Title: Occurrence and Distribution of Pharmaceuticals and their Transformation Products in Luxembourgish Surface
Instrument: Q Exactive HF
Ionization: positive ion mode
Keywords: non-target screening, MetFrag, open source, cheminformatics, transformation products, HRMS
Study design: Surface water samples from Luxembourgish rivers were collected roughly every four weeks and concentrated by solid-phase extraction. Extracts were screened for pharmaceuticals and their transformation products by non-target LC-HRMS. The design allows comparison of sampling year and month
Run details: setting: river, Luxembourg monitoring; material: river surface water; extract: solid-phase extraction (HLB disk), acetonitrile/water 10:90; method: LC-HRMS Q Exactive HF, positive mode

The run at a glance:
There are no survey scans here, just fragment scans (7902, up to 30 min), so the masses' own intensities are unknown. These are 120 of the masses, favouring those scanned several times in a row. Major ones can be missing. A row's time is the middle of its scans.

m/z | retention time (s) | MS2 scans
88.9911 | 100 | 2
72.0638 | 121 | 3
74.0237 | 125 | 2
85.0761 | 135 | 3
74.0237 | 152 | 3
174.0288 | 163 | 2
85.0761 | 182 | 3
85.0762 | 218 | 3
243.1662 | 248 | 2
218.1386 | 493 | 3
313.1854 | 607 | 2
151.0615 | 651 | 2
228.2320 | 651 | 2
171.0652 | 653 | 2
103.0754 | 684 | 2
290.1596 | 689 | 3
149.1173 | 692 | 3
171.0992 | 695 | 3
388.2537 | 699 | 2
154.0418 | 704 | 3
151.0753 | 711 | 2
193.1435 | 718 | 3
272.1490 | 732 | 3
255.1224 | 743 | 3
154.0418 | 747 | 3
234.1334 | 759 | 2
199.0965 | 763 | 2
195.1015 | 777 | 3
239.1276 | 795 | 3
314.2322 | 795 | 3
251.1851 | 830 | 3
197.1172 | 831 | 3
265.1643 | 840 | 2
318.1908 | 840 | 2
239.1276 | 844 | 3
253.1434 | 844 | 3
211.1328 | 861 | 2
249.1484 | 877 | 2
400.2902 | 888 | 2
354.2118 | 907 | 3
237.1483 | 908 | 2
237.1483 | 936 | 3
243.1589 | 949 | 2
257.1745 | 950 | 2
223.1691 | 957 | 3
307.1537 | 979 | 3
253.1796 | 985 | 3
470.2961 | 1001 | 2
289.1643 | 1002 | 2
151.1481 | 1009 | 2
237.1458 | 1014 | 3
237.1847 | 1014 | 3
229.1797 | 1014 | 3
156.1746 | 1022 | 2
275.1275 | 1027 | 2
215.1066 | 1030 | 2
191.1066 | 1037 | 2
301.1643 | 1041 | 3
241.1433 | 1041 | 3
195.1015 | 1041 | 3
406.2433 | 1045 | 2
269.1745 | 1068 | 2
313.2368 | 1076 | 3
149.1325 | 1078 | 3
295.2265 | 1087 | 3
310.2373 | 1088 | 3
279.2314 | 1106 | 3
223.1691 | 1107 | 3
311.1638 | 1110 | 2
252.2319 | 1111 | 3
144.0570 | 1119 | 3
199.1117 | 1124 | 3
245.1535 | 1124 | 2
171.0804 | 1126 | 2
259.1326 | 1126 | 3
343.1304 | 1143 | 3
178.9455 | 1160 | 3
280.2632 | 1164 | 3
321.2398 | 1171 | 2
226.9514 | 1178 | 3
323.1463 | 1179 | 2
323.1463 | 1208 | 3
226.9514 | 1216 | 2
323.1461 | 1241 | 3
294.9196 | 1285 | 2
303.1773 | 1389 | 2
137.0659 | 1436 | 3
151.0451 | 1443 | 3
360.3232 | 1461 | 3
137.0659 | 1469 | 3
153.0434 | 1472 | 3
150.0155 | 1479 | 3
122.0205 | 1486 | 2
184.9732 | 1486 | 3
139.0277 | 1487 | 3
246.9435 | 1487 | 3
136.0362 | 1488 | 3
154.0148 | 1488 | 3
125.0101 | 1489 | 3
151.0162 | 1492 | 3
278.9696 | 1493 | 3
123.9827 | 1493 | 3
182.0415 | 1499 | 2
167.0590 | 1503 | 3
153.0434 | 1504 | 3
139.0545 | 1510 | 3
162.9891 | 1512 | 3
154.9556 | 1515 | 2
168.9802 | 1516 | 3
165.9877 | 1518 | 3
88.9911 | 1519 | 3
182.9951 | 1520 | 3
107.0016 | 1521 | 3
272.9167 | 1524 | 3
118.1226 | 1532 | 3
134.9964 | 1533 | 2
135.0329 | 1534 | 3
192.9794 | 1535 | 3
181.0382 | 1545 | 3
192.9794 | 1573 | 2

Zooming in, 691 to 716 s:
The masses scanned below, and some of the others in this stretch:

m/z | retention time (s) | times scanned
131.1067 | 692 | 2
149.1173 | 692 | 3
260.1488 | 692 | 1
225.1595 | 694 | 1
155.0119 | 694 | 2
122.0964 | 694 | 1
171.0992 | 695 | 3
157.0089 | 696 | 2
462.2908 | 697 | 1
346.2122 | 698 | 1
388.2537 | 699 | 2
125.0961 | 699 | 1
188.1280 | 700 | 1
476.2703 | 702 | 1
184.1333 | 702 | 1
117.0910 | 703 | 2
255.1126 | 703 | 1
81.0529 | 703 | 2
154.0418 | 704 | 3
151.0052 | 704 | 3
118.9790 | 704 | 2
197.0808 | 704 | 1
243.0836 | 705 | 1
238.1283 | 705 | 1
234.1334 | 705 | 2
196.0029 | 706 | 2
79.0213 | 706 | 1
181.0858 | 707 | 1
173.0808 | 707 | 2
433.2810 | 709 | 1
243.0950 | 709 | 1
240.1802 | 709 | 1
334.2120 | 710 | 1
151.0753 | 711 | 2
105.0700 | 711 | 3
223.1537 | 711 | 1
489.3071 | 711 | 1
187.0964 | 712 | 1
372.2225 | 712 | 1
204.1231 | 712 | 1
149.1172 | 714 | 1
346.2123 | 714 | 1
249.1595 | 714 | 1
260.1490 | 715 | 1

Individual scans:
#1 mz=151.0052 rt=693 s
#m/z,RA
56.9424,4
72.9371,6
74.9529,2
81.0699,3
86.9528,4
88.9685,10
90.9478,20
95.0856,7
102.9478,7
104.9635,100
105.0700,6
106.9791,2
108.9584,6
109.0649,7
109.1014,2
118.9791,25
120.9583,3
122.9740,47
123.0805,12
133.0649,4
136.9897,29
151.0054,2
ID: Likely inorganic or metal-containing ion.

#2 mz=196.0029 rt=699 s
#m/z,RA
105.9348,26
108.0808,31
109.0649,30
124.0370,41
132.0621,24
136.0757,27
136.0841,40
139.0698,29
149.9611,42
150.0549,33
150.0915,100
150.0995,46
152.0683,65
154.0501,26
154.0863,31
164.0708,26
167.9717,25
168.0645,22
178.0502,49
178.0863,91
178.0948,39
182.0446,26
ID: Likely iron adduct ion: FeC4H12O5+. This scan alone may not settle the call.

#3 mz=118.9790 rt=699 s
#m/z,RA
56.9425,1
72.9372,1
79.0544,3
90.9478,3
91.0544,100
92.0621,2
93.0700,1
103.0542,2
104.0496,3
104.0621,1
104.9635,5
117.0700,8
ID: No annotation.

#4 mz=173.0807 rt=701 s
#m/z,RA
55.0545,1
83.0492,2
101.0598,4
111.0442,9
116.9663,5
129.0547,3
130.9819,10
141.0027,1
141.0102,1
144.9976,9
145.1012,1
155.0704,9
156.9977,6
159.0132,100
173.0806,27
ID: Ion formula C8H13O4+; adduct and structure open. May be an in-source fragment. Some main peaks are unassigned, so the spectrum may be mixed.

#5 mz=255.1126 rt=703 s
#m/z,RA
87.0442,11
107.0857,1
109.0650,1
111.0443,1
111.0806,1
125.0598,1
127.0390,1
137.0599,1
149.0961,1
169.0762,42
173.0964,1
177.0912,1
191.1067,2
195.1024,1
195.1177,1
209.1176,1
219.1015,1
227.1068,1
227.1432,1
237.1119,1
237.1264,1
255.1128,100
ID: Ion formula probably C15H15N2O2+.
Assigned peaks:
255.1128 C15H15N2O2+ (precursor)
169.0762 C11H9N2+
87.0442 C4H7O2+

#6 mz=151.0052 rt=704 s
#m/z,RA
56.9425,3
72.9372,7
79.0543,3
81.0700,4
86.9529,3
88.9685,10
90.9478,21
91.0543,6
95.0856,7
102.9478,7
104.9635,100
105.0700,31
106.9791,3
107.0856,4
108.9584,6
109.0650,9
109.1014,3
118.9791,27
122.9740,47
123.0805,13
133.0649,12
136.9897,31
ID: Likely inorganic or metal-containing ion.

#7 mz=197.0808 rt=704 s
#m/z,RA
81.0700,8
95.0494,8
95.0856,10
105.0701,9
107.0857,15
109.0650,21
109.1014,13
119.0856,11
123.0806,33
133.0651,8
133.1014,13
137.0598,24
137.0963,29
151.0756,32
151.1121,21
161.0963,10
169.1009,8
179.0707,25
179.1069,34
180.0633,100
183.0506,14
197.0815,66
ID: Ion C10H13O4+, likely [M+H]+ of C10H12O4; structure open.
Assigned peaks:
197.0815 C10H13O4+ (precursor)
179.0707 C10H11O3+
151.0756 C9H11O2+
137.0598 C8H9O2+
133.0651 C9H9O+
123.0806 C8H11O+
119.0856 C9H11+
109.1014 C8H13+
109.0650 C7H9O+
107.0857 C8H11+
105.0701 C8H9+
95.0856 C7H11+
95.0494 C6H7O+
81.0700 C6H9+

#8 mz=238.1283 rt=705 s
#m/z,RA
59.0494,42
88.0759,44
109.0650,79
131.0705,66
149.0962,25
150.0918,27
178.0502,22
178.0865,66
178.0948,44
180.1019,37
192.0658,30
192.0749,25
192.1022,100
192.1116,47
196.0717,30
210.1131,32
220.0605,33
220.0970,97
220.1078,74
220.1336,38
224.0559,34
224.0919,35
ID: Low-mass fragments fit 150.0918 C9H12NO+, 131.0705 C6H11O3+, 88.0759 C4H10NO+, 59.0494 C3H7O+.

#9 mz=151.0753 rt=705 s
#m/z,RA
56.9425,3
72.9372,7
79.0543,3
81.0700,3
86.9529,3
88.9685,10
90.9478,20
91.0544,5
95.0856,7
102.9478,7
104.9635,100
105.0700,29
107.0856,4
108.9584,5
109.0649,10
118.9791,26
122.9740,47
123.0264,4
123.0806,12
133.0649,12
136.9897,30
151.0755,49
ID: Ion formula probably C9H11O2+. Some main peaks are unassigned, so the spectrum may be mixed.

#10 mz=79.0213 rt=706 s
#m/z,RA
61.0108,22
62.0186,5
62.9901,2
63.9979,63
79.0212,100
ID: Best structure, with high confidence: Dimethyl sulfoxide, C[S+](C)[O-] (C2H6OS, [M+H]+).
Candidates for C2H6OS [M+H]+, with the chance of each:
90% Dimethyl sulfoxide, C[S+](C)[O-]
10% other
Assigned peaks:
79.0212 C2H7OS+ (precursor)
61.0108 C2H5S+

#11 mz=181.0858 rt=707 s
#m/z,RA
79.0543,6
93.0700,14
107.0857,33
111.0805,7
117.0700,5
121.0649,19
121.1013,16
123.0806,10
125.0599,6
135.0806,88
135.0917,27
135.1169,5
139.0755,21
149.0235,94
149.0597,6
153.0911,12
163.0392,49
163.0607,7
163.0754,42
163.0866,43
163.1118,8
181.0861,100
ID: Ion formula C10H13O3+; adduct and structure open.
Assigned peaks:
181.0861 C10H13O3+ (precursor)
163.0754 C10H11O2+
153.0911 C9H13O2+
149.0597 C9H9O2+
139.0755 C8H11O2+
135.0806 C9H11O+
125.0599 C7H9O2+
123.0806 C8H11O+
121.0649 C8H9O+
117.0700 C9H9+
111.0805 C7H11O+
107.0857 C8H11+
93.0700 C7H9+
79.0543 C6H7+

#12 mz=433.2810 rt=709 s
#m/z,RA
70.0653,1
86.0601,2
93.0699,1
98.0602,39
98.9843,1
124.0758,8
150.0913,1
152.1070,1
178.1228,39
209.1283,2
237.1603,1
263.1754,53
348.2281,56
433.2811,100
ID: Likely O=C1CCCN1CCC(CC(CCN1CCCC1=O)N1CCCC1=O)N1CCCC1=O (C23H36N4O4, [M+H]+).
Candidates for C23H36N4O4 [M+H]+, with the chance of each:
70% O=C1CCCN1CCC(CC(CCN1CCCC1=O)N1CCCC1=O)N1CCCC1=O
30% other
Assigned peaks:
433.2811 C23H37N4O4+ (precursor)
348.2281 C19H30N3O3+
263.1754 C15H23N2O2+
178.1228 C11H16NO+
124.0758 C7H10NO+
98.0602 C5H8NO+

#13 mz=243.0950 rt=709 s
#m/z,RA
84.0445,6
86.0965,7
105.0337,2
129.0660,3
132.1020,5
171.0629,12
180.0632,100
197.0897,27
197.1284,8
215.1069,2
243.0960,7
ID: Tentatively N(6)-trifluoroacetyl-lysine, NC(CCCCNC(=O)C(F)(F)F)C(=O)O (C8H13F3N2O3, [M+H]+). Likely class: Carboxylic acids and derivatives.
Candidates for C8H13F3N2O3 [M+H]+, with the chance of each:
62% N(6)-trifluoroacetyl-lysine, NC(CCCCNC(=O)C(F)(F)F)C(=O)O
38% other
Assigned peaks:
243.0960 C8H14F3N2O3+ (precursor)
197.0897 C7H12F3N2O+
180.0632 C7H9F3NO+
171.0629 C6H10F3O2+
132.1020 C6H14NO2+
86.0965 C5H12N+
84.0445 C4H6NO+

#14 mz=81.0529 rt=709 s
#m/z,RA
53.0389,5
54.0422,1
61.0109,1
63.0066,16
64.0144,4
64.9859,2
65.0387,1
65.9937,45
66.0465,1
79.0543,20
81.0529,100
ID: Ion formula probably C5H6N+. What was isolated is the M+1 isotope of that ion.

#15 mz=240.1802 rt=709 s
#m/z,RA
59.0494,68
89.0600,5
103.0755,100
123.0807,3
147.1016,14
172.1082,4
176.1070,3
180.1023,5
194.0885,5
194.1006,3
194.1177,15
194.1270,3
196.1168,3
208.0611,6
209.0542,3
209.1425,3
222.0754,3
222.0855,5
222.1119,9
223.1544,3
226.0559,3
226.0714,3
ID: Tentatively Tetraglyme, COCCOCCOCCOCCOC (C10H22O5, [M+NH4]+). This scan alone may not settle the call.
Candidates for C10H22O5 [M+NH4]+, with the chance of each:
57% Tetraglyme, COCCOCCOCCOCCOC
43% other
Assigned peaks:
147.1016 C7H15O3+
103.0755 C5H11O2+
89.0600 C4H9O2+
59.0494 C3H7O+

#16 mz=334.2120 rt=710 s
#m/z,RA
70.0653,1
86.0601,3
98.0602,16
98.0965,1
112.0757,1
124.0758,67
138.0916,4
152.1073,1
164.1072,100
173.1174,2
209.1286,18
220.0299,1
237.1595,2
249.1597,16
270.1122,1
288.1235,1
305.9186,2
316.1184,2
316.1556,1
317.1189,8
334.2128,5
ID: Ion C18H28N3O3+, likely [M+H]+ of C18H27N3O3; structure open.
Candidates for C18H27N3O3 [M+H]+, with the chance of each:
7% O=C1CCCN1C=CCC(CCN1CCCC1=O)N1CCCC1=O (in silico)
3% O=C1CCCN1C1CC(N2CCCC2=O)CC(N2CCCC2=O)C1 (in silico)
90% other
Assigned peaks:
334.2128 C18H28N3O3+ (precursor)
249.1597 C14H21N2O2+
209.1286 C11H17N2O2+
164.1072 C10H14NO+
124.0758 C7H10NO+
98.0602 C5H8NO+

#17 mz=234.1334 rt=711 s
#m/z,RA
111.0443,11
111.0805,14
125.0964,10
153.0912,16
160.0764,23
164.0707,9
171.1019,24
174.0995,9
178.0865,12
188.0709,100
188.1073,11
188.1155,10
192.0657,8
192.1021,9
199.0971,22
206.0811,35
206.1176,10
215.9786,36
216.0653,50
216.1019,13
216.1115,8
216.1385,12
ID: Ion formula probably C10H20NO5+. This ion alone may not settle the call.

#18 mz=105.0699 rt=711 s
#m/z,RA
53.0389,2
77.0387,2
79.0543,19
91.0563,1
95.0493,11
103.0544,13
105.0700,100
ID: Ion formula C8H9+; adduct and structure open. May be an in-source fragment.

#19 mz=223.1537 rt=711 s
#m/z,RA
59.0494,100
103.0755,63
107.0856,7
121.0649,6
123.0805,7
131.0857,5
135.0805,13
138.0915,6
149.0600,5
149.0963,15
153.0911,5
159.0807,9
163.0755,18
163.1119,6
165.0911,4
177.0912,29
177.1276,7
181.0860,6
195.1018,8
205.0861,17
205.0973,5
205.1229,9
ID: Elutes with scan 15, and the two masses fit one molecule, C10H22O5, as [M+NH4]+ there and [M+H]+ here. Tentatively Tetraglyme, COCCOCCOCCOCCOC (C10H22O5, [M+H]+). Likely class: Organooxygen compounds.
Candidates for C10H22O5 [M+H]+, with the chance of each:
62% Tetraglyme, COCCOCCOCCOCCOC
38% other
Assigned peaks:
153.0911 C9H13O2+
135.0805 C9H11O+
123.0805 C8H11O+
121.0649 C8H9O+
107.0856 C8H11+
103.0755 C5H11O2+
59.0494 C3H7O+

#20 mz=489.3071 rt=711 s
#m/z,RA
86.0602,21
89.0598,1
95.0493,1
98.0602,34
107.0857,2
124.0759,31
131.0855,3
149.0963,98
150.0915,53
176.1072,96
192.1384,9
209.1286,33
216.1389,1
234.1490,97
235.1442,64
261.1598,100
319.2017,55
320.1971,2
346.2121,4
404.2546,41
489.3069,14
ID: Ion formula probably C26H41N4O5+.
Assigned peaks:
489.3069 C26H41N4O5+ (precursor)
404.2546 C22H34N3O4+
319.2017 C18H27N2O3+
261.1598 C15H21N2O2+
235.1442 C13H19N2O2+
234.1490 C14H20NO2+
209.1286 C11H17N2O2+
192.1384 C12H18NO+
176.1072 C11H14NO+
150.0915 C9H12NO+
149.0963 C10H13O+
124.0759 C7H10NO+
98.0602 C5H8NO+
86.0602 C4H8NO+

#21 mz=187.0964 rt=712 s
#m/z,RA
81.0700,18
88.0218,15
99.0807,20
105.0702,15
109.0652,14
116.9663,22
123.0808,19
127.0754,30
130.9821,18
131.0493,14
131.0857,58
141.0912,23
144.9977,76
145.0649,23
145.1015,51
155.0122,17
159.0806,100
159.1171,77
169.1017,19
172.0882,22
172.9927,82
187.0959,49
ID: Ion formula probably C9H15O4+.

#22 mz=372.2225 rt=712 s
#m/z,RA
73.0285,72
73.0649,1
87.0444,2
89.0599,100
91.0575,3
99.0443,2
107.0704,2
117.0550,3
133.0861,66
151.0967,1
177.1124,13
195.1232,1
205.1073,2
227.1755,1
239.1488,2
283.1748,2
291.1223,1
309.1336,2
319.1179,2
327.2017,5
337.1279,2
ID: Ion C15H34NO9+, likely [M+NH4]+ of C15H30O9; structure open. Likely class: Carboxylic acids and derivatives.
Candidates for C15H30O9 [M+NH4]+, with the chance of each:
22% O=COCCOCCOCCOCCOCCOCCOCCO (in silico)
5% O=C(O)CCOCCOCCOCCOCCOCCOCCO
73% other
Assigned peaks:
327.2017 C14H31O8+
177.1124 C8H17O4+
133.0861 C6H13O3+
89.0599 C4H9O2+
73.0285 C3H5O2+

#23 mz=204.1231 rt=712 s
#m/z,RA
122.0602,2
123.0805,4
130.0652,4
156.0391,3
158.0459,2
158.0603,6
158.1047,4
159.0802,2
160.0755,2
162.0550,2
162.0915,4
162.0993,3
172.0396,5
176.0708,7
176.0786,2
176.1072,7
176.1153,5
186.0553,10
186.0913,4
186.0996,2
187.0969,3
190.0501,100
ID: Ion formula probably C9H18NO4+. The call may need more than this one scan.

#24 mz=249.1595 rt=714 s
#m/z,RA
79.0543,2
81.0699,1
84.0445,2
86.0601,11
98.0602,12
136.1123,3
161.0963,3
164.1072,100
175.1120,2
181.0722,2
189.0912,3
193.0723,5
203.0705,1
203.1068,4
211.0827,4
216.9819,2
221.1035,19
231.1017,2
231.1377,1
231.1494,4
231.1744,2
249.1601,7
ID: Ion C14H21N2O2+, likely [M+H]+ of C14H20N2O2; structure open.
Assigned peaks:
249.1601 C14H21N2O2+ (precursor)
231.1494 C14H19N2O+
164.1072 C10H14NO+
98.0602 C5H8NO+
86.0601 C4H8NO+

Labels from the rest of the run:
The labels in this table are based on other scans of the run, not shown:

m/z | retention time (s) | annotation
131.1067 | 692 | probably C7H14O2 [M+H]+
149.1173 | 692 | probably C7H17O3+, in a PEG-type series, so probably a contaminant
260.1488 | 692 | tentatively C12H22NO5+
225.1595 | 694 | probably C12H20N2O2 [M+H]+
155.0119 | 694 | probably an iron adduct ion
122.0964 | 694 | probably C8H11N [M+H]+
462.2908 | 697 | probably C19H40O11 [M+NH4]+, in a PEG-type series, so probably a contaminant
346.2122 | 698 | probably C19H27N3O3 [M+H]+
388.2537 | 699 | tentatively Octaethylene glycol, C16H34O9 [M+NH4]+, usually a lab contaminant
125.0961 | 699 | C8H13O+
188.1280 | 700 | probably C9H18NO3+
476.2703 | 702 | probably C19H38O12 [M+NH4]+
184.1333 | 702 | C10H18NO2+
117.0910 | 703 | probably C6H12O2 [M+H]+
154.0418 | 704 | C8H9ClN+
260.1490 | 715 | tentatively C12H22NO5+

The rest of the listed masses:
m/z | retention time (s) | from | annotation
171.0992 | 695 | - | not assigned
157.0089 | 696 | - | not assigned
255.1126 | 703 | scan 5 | tentatively C15H15N2O2+
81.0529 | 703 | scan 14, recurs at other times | perhaps an isotope peak of C5H6N+ (perhaps background, or a peak's tail)
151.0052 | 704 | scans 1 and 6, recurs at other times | probably an inorganic or metal-containing ion (perhaps background, or a peak's tail)
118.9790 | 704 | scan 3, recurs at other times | not assigned (perhaps background, or a peak's tail)
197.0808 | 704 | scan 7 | probably C10H12O4 [M+H]+
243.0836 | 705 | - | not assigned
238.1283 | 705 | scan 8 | not assigned
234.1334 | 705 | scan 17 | tentatively C10H20NO5+
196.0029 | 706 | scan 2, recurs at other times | probably an iron adduct ion (perhaps background, or a peak's tail)
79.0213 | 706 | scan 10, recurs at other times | Dimethyl sulfoxide, C2H6OS [M+H]+, usually a lab contaminant (perhaps background, or a peak's tail)
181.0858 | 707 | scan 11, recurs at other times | C10H13O3+ (perhaps background, or a peak's tail)
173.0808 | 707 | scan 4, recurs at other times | probably C8H13O4+ (the spectrum may be mixed) (perhaps background, or a peak's tail)
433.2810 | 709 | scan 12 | likely O=C1CCCN1CCC(CC(CCN1CCCC1=O)N1CCCC1=O)N1CCCC1=O, C23H36N4O4 [M+H]+, usually a lab contaminant
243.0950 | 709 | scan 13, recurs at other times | tentatively N(6)-trifluoroacetyl-lysine, C8H13F3N2O3 [M+H]+ (perhaps background, or a peak's tail)
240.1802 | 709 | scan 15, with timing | probably [M+NH4]+ of the molecule that gives 223.1537 (tentatively Tetraglyme), usually a lab contaminant
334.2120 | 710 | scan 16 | probably C18H27N3O3 [M+H]+
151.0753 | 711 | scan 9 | tentatively C9H11O2+ (the spectrum may be mixed)
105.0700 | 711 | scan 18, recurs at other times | probably C8H9+ (perhaps background, or a peak's tail)
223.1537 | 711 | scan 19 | tentatively Tetraglyme, C10H22O5 [M+H]+, usually a lab contaminant
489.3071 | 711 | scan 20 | tentatively C26H41N4O5+
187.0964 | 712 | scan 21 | tentatively C9H15O4+
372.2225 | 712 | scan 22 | probably C15H30O9 [M+NH4]+, in a PEG-type series, so probably a contaminant
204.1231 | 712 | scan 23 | tentatively C9H18NO4+
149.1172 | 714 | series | probably a PEG-type polymer or detergent, one of a series 44.026 Da apart in neutral mass
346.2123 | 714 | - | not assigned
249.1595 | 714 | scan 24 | probably C14H20N2O2 [M+H]+

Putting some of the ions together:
- At 711 s, 2 masses probably come from one molecule, tentatively Tetraglyme (C10H22O5), usually a lab contaminant: 223.1537 [M+H]+ and 240.1802 [M+NH4]+.